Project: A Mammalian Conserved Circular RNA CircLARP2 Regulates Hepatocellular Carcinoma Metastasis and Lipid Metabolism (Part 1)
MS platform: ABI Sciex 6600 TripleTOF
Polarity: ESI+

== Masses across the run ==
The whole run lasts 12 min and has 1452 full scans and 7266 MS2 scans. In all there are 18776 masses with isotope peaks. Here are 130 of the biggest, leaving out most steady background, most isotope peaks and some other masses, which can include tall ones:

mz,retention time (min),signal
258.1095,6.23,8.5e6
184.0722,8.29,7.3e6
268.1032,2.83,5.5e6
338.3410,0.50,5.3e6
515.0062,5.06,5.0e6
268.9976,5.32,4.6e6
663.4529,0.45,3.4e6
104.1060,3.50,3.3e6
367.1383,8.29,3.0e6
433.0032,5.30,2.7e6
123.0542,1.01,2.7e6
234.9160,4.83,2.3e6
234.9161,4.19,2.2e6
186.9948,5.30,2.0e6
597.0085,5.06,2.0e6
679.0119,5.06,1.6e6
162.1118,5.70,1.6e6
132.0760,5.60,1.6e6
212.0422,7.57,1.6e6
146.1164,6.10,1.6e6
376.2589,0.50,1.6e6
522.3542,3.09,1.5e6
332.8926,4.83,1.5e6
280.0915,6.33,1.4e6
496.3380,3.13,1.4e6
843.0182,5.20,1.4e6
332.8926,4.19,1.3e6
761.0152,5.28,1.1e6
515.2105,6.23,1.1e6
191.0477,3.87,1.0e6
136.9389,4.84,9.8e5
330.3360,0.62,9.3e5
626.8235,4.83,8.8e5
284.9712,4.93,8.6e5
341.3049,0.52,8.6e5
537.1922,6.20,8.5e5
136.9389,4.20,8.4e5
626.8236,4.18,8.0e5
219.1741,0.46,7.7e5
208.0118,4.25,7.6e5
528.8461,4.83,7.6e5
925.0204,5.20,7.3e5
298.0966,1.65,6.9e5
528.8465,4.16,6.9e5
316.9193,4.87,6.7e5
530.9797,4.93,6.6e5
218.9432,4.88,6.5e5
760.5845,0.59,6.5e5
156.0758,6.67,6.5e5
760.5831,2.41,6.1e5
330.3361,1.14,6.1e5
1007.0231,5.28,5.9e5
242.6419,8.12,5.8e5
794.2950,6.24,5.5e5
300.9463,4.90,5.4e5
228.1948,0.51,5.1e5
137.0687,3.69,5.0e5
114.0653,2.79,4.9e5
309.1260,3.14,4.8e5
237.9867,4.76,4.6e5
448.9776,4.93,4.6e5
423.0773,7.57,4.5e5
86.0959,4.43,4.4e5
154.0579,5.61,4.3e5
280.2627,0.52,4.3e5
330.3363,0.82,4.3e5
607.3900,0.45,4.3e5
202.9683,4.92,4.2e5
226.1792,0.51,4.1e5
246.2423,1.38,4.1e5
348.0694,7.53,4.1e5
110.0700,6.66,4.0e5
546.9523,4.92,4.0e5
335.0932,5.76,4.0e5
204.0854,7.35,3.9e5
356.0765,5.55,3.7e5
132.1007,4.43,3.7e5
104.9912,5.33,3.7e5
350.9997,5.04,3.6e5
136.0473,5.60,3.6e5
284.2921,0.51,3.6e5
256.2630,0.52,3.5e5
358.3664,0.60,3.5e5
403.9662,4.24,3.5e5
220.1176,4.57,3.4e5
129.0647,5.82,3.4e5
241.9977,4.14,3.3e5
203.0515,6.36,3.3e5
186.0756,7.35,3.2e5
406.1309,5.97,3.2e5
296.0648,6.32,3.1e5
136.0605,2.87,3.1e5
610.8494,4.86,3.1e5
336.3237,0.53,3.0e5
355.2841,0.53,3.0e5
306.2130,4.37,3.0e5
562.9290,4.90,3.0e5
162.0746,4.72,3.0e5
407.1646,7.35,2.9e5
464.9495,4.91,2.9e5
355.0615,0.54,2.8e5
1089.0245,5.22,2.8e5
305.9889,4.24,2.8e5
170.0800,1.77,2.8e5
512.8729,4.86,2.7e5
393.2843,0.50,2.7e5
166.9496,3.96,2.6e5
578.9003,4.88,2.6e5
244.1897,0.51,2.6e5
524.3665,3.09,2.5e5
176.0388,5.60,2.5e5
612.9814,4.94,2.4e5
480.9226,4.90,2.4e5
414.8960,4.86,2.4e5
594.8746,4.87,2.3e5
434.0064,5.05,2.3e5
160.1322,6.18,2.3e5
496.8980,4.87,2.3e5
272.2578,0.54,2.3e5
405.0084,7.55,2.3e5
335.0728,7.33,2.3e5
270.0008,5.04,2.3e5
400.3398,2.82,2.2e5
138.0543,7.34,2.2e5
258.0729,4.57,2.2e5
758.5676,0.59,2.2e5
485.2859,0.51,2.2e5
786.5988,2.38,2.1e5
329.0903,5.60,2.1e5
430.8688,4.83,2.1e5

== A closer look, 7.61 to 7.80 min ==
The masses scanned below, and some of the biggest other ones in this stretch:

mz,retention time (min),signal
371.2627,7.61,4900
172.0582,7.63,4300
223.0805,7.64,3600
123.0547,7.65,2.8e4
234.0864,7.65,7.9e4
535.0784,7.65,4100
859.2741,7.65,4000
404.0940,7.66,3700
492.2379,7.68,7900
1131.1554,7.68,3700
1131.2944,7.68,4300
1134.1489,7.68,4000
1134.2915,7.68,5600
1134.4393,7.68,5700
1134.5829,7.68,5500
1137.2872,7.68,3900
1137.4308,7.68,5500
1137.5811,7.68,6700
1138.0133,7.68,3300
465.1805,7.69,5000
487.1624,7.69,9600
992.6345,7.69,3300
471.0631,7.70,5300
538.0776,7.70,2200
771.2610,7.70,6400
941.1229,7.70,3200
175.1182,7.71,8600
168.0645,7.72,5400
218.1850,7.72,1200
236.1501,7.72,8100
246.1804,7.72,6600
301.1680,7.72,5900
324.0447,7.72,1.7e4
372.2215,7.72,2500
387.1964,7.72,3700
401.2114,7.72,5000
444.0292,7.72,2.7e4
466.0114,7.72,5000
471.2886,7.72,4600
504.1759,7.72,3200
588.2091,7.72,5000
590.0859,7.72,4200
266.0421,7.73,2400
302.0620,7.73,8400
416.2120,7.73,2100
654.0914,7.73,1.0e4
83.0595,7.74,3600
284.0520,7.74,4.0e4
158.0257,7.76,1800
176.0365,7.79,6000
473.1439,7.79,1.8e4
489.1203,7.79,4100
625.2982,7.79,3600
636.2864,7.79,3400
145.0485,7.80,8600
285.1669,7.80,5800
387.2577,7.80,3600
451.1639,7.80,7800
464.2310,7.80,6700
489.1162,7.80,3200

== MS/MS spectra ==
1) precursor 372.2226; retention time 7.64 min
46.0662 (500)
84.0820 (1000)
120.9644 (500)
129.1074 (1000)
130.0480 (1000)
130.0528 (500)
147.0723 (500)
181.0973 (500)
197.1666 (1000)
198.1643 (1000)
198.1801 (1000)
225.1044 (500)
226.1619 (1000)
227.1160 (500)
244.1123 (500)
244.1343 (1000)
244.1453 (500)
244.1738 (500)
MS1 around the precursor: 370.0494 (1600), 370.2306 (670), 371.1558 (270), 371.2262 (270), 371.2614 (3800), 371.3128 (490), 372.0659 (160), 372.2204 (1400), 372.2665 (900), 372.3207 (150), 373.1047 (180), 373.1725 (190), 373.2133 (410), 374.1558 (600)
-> Best ion formula, uncertain: C16H30N5O5+. A better scan would help confirm this. The spectrum may be mixed.

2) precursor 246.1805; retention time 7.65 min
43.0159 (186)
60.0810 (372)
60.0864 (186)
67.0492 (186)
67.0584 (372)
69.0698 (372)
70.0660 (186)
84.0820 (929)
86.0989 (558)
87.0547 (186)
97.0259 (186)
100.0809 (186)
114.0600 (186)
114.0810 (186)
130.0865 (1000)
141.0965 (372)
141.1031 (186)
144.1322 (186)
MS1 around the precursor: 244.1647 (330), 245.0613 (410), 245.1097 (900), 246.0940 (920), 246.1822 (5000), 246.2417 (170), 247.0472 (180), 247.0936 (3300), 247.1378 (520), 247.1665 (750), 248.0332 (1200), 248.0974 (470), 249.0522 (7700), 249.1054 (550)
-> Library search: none. No formula scored well. Fragments with one fitting formula: 141.1031 C7H13N2O+, 87.0547 C3H7N2O+, 84.0820 C5H10N+, 70.0660 C4H8N+, 69.0698 C5H9+, 60.0810 C3H10N+. Possible markers: 84.0820 (lysine or pipecolate immonium), 70.0660 (proline immonium).

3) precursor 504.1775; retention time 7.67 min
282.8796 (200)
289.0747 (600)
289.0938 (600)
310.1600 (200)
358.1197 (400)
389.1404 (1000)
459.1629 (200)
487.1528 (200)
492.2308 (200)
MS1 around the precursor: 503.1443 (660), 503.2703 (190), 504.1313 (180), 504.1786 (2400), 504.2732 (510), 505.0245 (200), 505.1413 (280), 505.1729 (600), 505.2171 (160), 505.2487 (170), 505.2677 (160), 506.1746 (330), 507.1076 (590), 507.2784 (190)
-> Likely formula C18H31N3O12 ([M+Na]+, ion C18H31N3NaO12+). This ion alone may not settle the call. (p = 0.91).
Peaks: m/z 289.0747 C8H17O11+; m/z 358.1197 C12H21N3NaO8+; m/z 487.1528 C18H28N2NaO12+ (loss of NH3)

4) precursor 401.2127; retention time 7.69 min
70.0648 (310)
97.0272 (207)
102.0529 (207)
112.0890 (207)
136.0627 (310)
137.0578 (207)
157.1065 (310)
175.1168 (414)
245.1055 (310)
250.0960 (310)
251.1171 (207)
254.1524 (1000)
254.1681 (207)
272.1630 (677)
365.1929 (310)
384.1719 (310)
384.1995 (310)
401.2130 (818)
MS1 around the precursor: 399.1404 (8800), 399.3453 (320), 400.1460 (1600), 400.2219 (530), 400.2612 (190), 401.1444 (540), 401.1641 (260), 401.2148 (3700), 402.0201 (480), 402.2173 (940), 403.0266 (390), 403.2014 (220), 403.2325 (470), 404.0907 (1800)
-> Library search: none. No formula scored well. Neutral losses: 2 H2O to 365.1929. Fragments with one fitting formula: 70.0648 C4H8N+. Possible markers: 70.0648 (proline immonium).

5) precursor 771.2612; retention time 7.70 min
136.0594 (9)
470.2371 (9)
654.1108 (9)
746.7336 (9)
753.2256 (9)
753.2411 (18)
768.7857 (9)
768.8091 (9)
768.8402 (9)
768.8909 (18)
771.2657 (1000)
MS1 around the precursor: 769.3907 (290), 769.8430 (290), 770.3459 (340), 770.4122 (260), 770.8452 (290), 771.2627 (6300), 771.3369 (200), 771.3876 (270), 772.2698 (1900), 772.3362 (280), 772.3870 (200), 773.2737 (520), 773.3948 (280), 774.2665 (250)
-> Best ion formula, uncertain: C28H48N2NaO21+. This ion alone may not settle the call.

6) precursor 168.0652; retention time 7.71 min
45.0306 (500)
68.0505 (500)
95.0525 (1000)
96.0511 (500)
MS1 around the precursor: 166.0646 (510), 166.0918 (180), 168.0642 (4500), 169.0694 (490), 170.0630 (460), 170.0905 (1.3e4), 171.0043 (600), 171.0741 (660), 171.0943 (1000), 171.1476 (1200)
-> Best ion formula, uncertain: C8H10NO3+. Some main peaks are unassigned, so the spectrum may be mixed.

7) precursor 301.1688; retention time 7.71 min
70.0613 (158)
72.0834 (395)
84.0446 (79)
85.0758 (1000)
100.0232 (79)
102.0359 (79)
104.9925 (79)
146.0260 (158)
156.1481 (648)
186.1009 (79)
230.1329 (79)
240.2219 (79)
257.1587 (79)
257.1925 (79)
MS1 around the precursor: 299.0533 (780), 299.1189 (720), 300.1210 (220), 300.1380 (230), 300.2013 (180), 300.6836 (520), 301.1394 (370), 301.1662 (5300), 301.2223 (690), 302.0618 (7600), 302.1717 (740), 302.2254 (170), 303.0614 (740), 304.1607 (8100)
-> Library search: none. No formula scored well. Fragments with one fitting formula: 156.1481 C8H18N3+, 85.0758 C4H9N2+, 84.0446 C4H6NO+.

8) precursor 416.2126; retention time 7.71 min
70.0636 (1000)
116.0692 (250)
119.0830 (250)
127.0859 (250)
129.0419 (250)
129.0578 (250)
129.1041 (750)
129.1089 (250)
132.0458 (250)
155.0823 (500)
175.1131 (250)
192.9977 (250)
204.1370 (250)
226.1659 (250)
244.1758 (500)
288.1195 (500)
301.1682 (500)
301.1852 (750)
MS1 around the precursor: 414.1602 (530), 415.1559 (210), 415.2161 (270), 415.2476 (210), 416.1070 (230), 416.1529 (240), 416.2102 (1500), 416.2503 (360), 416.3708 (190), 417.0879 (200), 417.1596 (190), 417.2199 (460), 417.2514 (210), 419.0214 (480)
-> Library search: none. No formula scored well. Fragments with one fitting formula: 116.0692 C5H10NO2+, 70.0636 C4H8N+. Possible markers: 70.0636 (proline immonium). The spectrum may be mixed.

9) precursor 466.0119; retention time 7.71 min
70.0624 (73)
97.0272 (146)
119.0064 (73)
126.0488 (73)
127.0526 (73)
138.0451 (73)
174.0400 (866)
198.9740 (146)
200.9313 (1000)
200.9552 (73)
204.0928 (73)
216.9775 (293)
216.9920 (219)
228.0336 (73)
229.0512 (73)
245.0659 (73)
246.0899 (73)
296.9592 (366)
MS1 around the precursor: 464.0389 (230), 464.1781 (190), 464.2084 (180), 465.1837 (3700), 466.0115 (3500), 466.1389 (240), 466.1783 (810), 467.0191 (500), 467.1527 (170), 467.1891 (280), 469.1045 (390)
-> Best ion formula, uncertain: C10H15N5NaO11P2+. A better scan would help confirm this. (p = 0.83).
Peaks: m/z 198.9740 C2H4N2O7P+

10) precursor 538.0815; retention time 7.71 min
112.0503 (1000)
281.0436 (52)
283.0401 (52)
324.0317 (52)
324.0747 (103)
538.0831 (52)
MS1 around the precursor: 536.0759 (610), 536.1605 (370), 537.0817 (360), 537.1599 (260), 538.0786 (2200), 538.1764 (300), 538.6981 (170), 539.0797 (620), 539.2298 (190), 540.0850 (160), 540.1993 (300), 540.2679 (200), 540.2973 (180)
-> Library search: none. Tentative formulas, best first: C14H26N3O15P2+ 0.20.

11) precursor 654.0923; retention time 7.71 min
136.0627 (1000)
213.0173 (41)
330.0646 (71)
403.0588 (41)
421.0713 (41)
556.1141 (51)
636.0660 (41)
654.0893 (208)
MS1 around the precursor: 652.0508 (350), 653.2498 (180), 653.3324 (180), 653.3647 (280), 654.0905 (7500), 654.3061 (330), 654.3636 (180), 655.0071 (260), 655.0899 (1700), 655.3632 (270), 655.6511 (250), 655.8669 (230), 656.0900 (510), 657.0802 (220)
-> Likely formula C19H25N7O15P2 ([M+H]+, ion C19H26N7O15P2+). (p = 0.74).
Peaks: m/z 556.1141 C19H23N7O11P+ (loss of H3PO4); m/z 654.0893 precursor
Ranked candidates for C19H25N7O15P2 [M+H]+: 0.08 Nc1ncnc2c1ncn2C1OC(COP(=O)(O)O)C(OP(=O)(O)OCC2OC(n3ccc(=O)[nH]c3=O)C(O)C2O)C1O; 0.08 Nc1ncnc2c1ncn2C1OC(CO)C(OP(=O)(O)OCC2OC(n3ccc(=O)[nH]c3=O)C(O)C2OP(=O)(O)O)C1O; 0.84 not listed

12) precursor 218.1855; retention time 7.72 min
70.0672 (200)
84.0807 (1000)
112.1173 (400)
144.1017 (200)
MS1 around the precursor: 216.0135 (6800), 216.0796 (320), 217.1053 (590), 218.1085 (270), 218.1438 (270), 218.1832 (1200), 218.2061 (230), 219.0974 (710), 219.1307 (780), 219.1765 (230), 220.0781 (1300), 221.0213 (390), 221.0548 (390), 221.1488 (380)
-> Likely formula C10H23N3O2 ([M+H]+, ion C10H24N3O2+). (p = 0.85).
Peaks: m/z 84.0807 C5H10N+; m/z 144.1017 C7H14NO2+ (loss of C3H10N2)
Ranked candidates for C10H23N3O2 [M+H]+: 0.10 Spermic acid 1, NCCCNCCCCNCCC(=O)O; 0.08 3-hydroxypropionyl spermidine, NCCCNCCCCNC(=O)CCO; 0.82 not listed

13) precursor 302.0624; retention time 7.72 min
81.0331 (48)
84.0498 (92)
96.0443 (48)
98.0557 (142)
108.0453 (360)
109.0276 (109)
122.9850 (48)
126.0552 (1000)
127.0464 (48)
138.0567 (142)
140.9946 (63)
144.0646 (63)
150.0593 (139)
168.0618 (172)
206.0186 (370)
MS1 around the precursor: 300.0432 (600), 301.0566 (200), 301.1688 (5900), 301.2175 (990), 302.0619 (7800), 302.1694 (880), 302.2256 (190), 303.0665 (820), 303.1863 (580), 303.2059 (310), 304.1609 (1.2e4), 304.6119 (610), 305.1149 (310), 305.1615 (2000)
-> [M+H]+ of C8H16NO9P; best candidate, uncertain: N-Acetyl-D-Glucosamine 6-Phosphate, CC(=O)NC1C(O)OC(COP(=O)(O)O)C(O)C1O. (p = 0.70).
Peaks: m/z 81.0331 C5H5O+; m/z 96.0443 C5H6NO+; m/z 108.0453 C6H6NO+; m/z 109.0276 C6H5O2+; m/z 122.9850 C2H4O4P+; m/z 126.0552 C6H8NO2+; m/z 140.9946 C2H6O5P+; m/z 144.0646 C6H10NO3+
Ranked candidates for C8H16NO9P [M+H]+: 0.70 N-Acetyl-D-Glucosamine 6-Phosphate, CC(=O)NC1C(O)OC(COP(=O)(O)O)C(O)C1O; 0.03 CC(=O)NC(C=O)C(O)C(O)C(O)COP(=O)(O)O; 0.27 not listed

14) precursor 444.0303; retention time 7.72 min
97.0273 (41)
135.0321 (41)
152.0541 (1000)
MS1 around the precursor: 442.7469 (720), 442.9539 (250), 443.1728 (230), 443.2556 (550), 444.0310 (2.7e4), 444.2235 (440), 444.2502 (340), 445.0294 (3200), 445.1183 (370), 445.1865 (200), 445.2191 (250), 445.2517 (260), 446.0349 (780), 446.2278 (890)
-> [M+H]+ of C10H15N5O11P2, probably Guanosine diphosphate, Nc1nc(=O)c2ncn(C3OC(COP(=O)(O)OP(=O)(O)O)C(O)C3O)c2[nH]1. (p = 0.74). Class: Purine nucleotides.
Peaks: m/z 97.0273 C5H5O2+
Ranked candidates for C10H15N5O11P2 [M+H]+: 0.74 Guanosine diphosphate, Nc1nc(=O)c2ncn(C3OC(COP(=O)(O)OP(=O)(O)O)C(O)C3O)c2[nH]1; 0.26 not listed

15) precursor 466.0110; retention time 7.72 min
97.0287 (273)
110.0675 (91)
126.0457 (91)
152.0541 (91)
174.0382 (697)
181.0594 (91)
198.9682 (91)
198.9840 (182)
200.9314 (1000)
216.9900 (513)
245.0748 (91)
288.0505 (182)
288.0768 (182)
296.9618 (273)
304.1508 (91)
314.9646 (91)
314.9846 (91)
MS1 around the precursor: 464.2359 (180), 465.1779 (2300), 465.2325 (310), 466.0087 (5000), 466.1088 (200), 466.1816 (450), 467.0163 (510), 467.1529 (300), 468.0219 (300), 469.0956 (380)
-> Elutes with scan 14, and the two masses fit one molecule, C10H15N5O11P2, as [M+H]+ there and [M+Na]+ here. That would make the ion C10H15N5NaO11P2+.
Peaks: m/z 97.0287 C5H5O2+; m/z 110.0675 C3H9N3Na+; m/z 288.0505 C8H11N5O5P+

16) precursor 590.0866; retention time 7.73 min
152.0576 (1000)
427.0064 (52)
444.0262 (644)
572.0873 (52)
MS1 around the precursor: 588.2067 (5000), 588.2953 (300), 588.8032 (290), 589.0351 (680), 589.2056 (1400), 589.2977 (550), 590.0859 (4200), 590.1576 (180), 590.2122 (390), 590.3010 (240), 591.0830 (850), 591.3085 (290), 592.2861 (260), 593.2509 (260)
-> Tentatively GDP-L-fucose, CC1OC(OP(=O)(O)OP(=O)(O)OCC2OC(n3cnc4c(=O)[nH]c(N)nc43)C(O)C2O)C(O)C(O)C1O or a related isomer (C16H25N5O15P2, [M+H]+). (p = 0.61)

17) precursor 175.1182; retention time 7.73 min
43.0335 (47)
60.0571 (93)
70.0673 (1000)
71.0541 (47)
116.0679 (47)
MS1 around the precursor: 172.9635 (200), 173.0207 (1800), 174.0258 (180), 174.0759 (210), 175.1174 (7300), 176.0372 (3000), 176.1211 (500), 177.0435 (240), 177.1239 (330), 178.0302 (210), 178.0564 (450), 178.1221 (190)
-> Ion formula C6H15N4O2+; adduct and structure open. A better scan would help confirm this. Some main peaks are unassigned, so the spectrum may be mixed.

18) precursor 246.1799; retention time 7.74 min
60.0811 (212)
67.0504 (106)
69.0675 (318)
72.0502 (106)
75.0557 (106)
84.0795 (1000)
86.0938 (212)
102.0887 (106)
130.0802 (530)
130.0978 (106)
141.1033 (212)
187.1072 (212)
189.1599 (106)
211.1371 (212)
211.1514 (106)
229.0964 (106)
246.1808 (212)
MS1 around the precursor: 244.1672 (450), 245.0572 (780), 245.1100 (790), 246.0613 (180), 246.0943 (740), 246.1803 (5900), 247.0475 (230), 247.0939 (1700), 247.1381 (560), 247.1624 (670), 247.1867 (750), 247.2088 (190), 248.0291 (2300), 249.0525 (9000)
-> Ion formula C11H24N3O3+; adduct and structure open. A better scan would help confirm this. (p = 0.98).
Peaks: m/z 60.0811 C3H10N+; m/z 75.0557 C2H7N2O+; m/z 84.0795 C5H10N+; m/z 130.0978 C5H12N3O+; m/z 141.1033 C7H13N2O+; m/z 187.1072 C8H15N2O3+ (loss of C3H9N); m/z 189.1599 C9H21N2O2+ (loss of C2H3NO); m/z 246.1808 precursor
Ranked candidates for C11H24N3O3 [M]+: 0.25 C[N+](C)(C)CC(=O)NCCCCC(N)C(=O)O; 0.06 C[N+](C)(C)CC(=O)NC(CCCCN)C(=O)O (in silico); 0.69 not listed

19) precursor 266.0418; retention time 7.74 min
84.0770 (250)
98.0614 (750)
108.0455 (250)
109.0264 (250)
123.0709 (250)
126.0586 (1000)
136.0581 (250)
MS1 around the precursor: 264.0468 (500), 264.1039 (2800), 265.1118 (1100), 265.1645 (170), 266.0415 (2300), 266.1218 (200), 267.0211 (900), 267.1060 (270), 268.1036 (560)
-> Best ion formula, uncertain: C8H13NO7P+. A better scan would help confirm this. (p = 0.73).
Peaks: m/z 98.0614 C5H8NO+; m/z 108.0455 C6H6NO+

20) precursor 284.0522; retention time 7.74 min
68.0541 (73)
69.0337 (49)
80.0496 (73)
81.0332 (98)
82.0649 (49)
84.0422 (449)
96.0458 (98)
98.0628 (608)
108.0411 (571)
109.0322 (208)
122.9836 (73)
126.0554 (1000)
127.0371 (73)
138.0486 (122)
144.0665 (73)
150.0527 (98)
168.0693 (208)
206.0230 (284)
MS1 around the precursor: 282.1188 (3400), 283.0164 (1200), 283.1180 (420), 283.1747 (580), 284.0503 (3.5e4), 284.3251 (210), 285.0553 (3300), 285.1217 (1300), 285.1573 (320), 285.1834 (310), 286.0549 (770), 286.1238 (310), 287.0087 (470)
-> [M+H-H2O]+ of C8H16NO9P, probably N-Acetyl-D-Glucosamine 6-Phosphate, CC(=O)NC1C(O)OC(COP(=O)(O)O)C(O)C1O. (p = 0.74).
Peaks: m/z 69.0337 C4H5O+; m/z 80.0496 C5H6N+; m/z 81.0332 C5H5O+; m/z 82.0649 C5H8N+; m/z 96.0458 C5H6NO+; m/z 122.9836 C2H4O4P+; m/z 126.0554 C6H8NO2+; m/z 144.0665 C6H10NO3+; m/z 206.0230 C6H9NO5P+ (loss of C2H6O3)
Ranked candidates for C8H16NO9P [M+H-H2O]+: 0.74 N-Acetyl-D-Glucosamine 6-Phosphate, CC(=O)NC1C(O)OC(COP(=O)(O)O)C(O)C1O; 0.26 not listed

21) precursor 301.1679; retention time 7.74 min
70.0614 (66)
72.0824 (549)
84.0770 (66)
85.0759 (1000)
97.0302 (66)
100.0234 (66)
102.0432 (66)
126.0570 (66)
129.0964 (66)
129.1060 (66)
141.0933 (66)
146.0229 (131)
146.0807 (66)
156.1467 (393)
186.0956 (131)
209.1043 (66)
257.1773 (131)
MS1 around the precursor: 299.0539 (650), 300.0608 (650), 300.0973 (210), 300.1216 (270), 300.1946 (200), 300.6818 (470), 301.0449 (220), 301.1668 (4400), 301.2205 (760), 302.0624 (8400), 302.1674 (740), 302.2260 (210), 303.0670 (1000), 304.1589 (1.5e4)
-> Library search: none. No formula scored well. Neutral losses: CO2 to 257.1773. Fragments with one fitting formula: 85.0759 C4H9N2+.

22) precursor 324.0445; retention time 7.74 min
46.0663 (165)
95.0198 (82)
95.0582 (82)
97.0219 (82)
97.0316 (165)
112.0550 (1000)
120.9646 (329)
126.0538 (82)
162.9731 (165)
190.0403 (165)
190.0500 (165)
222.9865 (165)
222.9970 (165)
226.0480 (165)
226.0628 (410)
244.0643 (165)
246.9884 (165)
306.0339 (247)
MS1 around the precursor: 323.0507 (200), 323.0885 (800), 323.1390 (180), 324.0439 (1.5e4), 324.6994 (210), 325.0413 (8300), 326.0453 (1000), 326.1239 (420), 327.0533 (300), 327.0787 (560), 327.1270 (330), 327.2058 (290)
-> Appears at about the same time as scan 13, and the two masses fit one molecule, C8H16NO9P, as [M+H]+ there and [M+Na]+ here. So this ion is probably C8H16NNaO9P+.

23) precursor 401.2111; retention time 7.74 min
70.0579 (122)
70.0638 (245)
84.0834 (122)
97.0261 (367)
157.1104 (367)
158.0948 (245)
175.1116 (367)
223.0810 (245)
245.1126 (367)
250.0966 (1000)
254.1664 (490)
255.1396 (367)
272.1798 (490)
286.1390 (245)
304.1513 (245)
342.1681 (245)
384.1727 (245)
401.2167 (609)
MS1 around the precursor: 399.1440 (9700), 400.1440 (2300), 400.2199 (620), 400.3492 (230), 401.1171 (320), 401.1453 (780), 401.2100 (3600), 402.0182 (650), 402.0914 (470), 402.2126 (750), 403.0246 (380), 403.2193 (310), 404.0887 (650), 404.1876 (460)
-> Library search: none. No formula scored well. Fragments with one fitting formula: 70.0638 C4H8N+. Possible markers: 70.0638 (proline immonium).

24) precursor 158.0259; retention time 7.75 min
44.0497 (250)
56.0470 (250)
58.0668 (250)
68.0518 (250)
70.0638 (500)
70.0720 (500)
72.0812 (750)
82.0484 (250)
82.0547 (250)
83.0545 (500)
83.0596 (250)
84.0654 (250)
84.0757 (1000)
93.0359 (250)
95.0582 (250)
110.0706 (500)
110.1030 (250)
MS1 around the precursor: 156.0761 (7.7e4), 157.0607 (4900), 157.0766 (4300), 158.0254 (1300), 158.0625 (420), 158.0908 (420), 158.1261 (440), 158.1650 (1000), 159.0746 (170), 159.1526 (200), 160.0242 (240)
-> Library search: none. No formula scored well. Fragments with one fitting formula: 70.0638 C4H8N+, 44.0497 C2H6N+. Possible markers: 70.0638 (proline immonium). The spectrum may be mixed.

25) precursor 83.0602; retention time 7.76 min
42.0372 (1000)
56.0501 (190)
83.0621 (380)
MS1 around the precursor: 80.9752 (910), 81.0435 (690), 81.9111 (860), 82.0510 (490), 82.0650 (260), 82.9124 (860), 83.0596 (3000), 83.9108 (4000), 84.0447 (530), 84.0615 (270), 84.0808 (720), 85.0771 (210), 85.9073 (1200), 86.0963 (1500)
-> Ion formula C4H7N2+; adduct and structure open. A better scan would help confirm this. Some main peaks are unassigned, so the spectrum may be mixed.

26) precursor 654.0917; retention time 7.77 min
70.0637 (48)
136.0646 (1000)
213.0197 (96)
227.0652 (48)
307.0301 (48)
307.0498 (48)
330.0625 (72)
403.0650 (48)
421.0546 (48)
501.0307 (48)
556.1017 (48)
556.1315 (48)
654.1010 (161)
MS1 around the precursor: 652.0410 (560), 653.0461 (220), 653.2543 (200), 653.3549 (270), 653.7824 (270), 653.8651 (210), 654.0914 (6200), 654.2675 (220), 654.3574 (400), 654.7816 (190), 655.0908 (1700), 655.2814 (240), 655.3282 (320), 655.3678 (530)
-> Likely formula C19H25N7O15P2 ([M+H]+, ion C19H26N7O15P2+). (p = 0.73).
Peaks: m/z 70.0637 C4H8N+; m/z 654.1010 precursor
Ranked candidates for C19H25N7O15P2 [M+H]+: 0.08 Nc1ncnc2c1ncn2C1OC(COP(=O)(O)O)C(OP(=O)(O)OCC2OC(n3ccc(=O)[nH]c3=O)C(O)C2O)C1O; 0.08 Nc1ncnc2c1ncn2C1OC(CO)C(OP(=O)(O)OCC2OC(n3ccc(=O)[nH]c3=O)C(O)C2OP(=O)(O)O)C1O; 0.84 not listed

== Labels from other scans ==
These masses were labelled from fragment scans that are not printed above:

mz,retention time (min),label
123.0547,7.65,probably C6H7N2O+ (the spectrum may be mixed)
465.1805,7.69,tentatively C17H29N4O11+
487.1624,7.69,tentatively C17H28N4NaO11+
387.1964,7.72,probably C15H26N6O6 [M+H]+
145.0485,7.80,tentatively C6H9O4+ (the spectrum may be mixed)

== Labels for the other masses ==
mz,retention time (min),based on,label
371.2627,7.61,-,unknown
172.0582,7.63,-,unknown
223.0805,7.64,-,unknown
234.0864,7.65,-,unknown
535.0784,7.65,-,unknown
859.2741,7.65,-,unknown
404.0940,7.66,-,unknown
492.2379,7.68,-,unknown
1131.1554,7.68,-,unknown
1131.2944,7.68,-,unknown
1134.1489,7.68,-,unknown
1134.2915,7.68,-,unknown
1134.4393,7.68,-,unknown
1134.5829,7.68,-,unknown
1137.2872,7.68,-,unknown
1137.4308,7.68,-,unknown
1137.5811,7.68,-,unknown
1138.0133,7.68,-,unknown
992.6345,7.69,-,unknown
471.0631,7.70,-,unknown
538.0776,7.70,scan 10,unknown
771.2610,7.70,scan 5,tentatively C28H48N2NaO21+
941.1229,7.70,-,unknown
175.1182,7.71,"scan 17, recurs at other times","probably C6H15N4O2+ (the spectrum may be mixed) (perhaps background, or a peak's tail)"
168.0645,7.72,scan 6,tentatively C8H10NO3+ (the spectrum may be mixed)
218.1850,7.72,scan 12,probably C10H23N3O2 [M+H]+
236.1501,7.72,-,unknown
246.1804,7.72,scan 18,probably C11H24N3O3+
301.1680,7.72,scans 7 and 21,unknown
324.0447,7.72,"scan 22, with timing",probably [M+Na]+ of the molecule that gives 302.0620 (tentatively N-Acetyl-D-Glucosamine 6-Phosphate)
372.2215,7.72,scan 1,tentatively C16H30N5O5+ (the spectrum may be mixed)
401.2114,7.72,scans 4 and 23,unknown
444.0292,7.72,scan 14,"likely Guanosine diphosphate, C10H15N5O11P2 [M+H]+"
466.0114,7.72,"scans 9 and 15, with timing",probably [M+Na]+ of the molecule that gives 444.0292 (likely Guanosine diphosphate)
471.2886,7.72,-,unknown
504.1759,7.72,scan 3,probably C18H31N3O12 [M+Na]+
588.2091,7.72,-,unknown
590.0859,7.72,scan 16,"tentatively GDP-L-fucose or an isomer, C16H25N5O15P2 [M+H]+"
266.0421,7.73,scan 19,tentatively C8H13NO7P+
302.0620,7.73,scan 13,"tentatively N-Acetyl-D-Glucosamine 6-Phosphate, C8H16NO9P [M+H]+"
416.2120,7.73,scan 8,unknown
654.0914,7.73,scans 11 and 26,probably C19H25N7O15P2 [M+H]+
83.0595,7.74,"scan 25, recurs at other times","probably C4H7N2+ (the spectrum may be mixed) (perhaps background, or a peak's tail)"
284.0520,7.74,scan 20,"likely N-Acetyl-D-Glucosamine 6-Phosphate, C8H16NO9P [M+H-H2O]+"
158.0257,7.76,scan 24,unknown
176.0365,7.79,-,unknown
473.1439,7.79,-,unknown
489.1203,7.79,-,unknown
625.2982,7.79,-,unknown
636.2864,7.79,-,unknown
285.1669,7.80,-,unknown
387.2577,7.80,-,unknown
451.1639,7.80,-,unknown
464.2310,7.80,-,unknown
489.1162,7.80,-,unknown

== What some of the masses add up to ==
- At 7.72 min, 2 masses probably come from one molecule, likely Guanosine diphosphate (C10H15N5O11P2): 444.0292 [M+H]+ and 466.0114 [M+Na]+.
- At 7.73 min, 2 masses probably come from one molecule, tentatively N-Acetyl-D-Glucosamine 6-Phosphate (C8H16NO9P): 302.0620 [M+H]+ and 324.0447 [M+Na]+.